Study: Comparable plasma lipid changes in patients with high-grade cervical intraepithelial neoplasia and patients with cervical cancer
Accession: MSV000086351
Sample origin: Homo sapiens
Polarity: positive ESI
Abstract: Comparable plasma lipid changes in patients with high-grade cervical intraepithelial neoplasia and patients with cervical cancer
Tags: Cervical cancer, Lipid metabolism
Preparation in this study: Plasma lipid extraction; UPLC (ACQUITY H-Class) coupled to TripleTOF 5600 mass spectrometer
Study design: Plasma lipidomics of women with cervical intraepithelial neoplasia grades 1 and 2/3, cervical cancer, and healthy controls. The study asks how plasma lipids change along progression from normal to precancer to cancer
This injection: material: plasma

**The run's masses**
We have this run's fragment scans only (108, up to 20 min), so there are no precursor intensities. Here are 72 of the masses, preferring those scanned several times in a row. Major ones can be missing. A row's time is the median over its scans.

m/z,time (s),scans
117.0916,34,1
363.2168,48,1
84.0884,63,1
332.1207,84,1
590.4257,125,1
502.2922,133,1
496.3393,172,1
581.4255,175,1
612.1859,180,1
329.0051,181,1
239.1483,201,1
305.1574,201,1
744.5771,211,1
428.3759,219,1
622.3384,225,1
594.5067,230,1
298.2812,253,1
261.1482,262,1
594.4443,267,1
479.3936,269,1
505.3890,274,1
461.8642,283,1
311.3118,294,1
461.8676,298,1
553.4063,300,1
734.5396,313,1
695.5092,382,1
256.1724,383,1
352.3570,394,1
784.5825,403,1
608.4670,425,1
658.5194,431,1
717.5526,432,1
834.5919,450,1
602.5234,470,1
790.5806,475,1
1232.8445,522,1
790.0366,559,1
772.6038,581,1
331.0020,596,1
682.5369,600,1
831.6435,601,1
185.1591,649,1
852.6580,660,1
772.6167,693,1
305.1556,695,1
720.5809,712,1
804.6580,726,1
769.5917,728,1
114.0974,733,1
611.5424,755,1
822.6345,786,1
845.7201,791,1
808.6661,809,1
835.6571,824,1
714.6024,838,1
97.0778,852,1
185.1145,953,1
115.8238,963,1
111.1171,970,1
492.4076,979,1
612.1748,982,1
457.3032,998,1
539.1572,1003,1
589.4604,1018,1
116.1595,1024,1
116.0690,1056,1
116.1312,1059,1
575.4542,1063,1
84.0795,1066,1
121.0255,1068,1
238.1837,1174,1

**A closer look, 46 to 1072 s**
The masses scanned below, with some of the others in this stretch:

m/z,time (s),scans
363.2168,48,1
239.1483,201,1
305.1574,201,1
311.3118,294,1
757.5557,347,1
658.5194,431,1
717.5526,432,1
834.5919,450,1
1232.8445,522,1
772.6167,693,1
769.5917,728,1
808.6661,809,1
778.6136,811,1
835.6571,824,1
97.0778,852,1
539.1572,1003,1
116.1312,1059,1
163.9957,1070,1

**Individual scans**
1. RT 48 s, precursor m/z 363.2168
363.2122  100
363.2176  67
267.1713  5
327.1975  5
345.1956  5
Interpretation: Best ion formula, uncertain: C21H31O5+.

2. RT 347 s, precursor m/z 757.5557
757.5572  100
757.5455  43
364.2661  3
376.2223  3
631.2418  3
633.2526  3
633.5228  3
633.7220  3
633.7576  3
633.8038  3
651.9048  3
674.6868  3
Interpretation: Best ion formula, uncertain: C42H79NO8P+. The selected precursor is its M+1 isotope peak.

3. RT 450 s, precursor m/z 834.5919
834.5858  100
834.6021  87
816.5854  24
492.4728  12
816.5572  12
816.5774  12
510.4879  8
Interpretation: Best ion formula, uncertain: C44H84NO13+. This scan alone may not settle the call.
Assigned peaks:
  492.4728: C32H62NO2+
  510.4879: C32H64NO3+
  816.5774: C44H82NO12+ (loss of H2O)
  816.5854: C44H82NO12+ (loss of H2O)
  834.5858: precursor
  834.6021: precursor

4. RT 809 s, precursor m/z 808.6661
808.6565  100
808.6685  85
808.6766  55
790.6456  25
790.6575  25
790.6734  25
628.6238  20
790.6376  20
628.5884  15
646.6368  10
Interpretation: Best ion formula, uncertain: C48H90NO8+. The call may need more than this one scan.
Assigned peaks:
  628.5884: C38H78NO5+
  628.6238: C39H82NO4+
  790.6575: C48H88NO7+ (loss of H2O)
  808.6565: precursor
  808.6685: precursor

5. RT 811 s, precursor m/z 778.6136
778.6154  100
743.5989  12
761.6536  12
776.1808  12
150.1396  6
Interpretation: A weak lead: HexCer 38:1;O2, C44H85NO8, [M+Na]+. Another ion of the same compound would help confirm this.

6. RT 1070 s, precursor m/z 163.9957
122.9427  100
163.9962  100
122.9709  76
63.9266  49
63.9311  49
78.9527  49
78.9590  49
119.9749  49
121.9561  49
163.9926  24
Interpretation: Reads as inorganic or metal-containing ion.

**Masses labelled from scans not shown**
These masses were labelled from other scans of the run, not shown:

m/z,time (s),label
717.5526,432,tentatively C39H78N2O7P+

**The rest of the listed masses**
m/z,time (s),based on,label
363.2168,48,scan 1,tentatively C21H31O5+
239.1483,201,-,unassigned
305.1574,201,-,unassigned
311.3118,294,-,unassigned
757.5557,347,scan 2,perhaps an isotope peak of C42H79NO8P+
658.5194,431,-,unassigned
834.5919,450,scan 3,tentatively C44H84NO13+
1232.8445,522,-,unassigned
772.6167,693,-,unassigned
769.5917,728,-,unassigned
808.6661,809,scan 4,tentatively C48H90NO8+
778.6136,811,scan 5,"tentatively HexCer 38:1;O2, C44H85NO8 [M+Na]+"
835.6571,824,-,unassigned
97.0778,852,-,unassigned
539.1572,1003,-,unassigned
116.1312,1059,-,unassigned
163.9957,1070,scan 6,probably an inorganic or metal-containing ion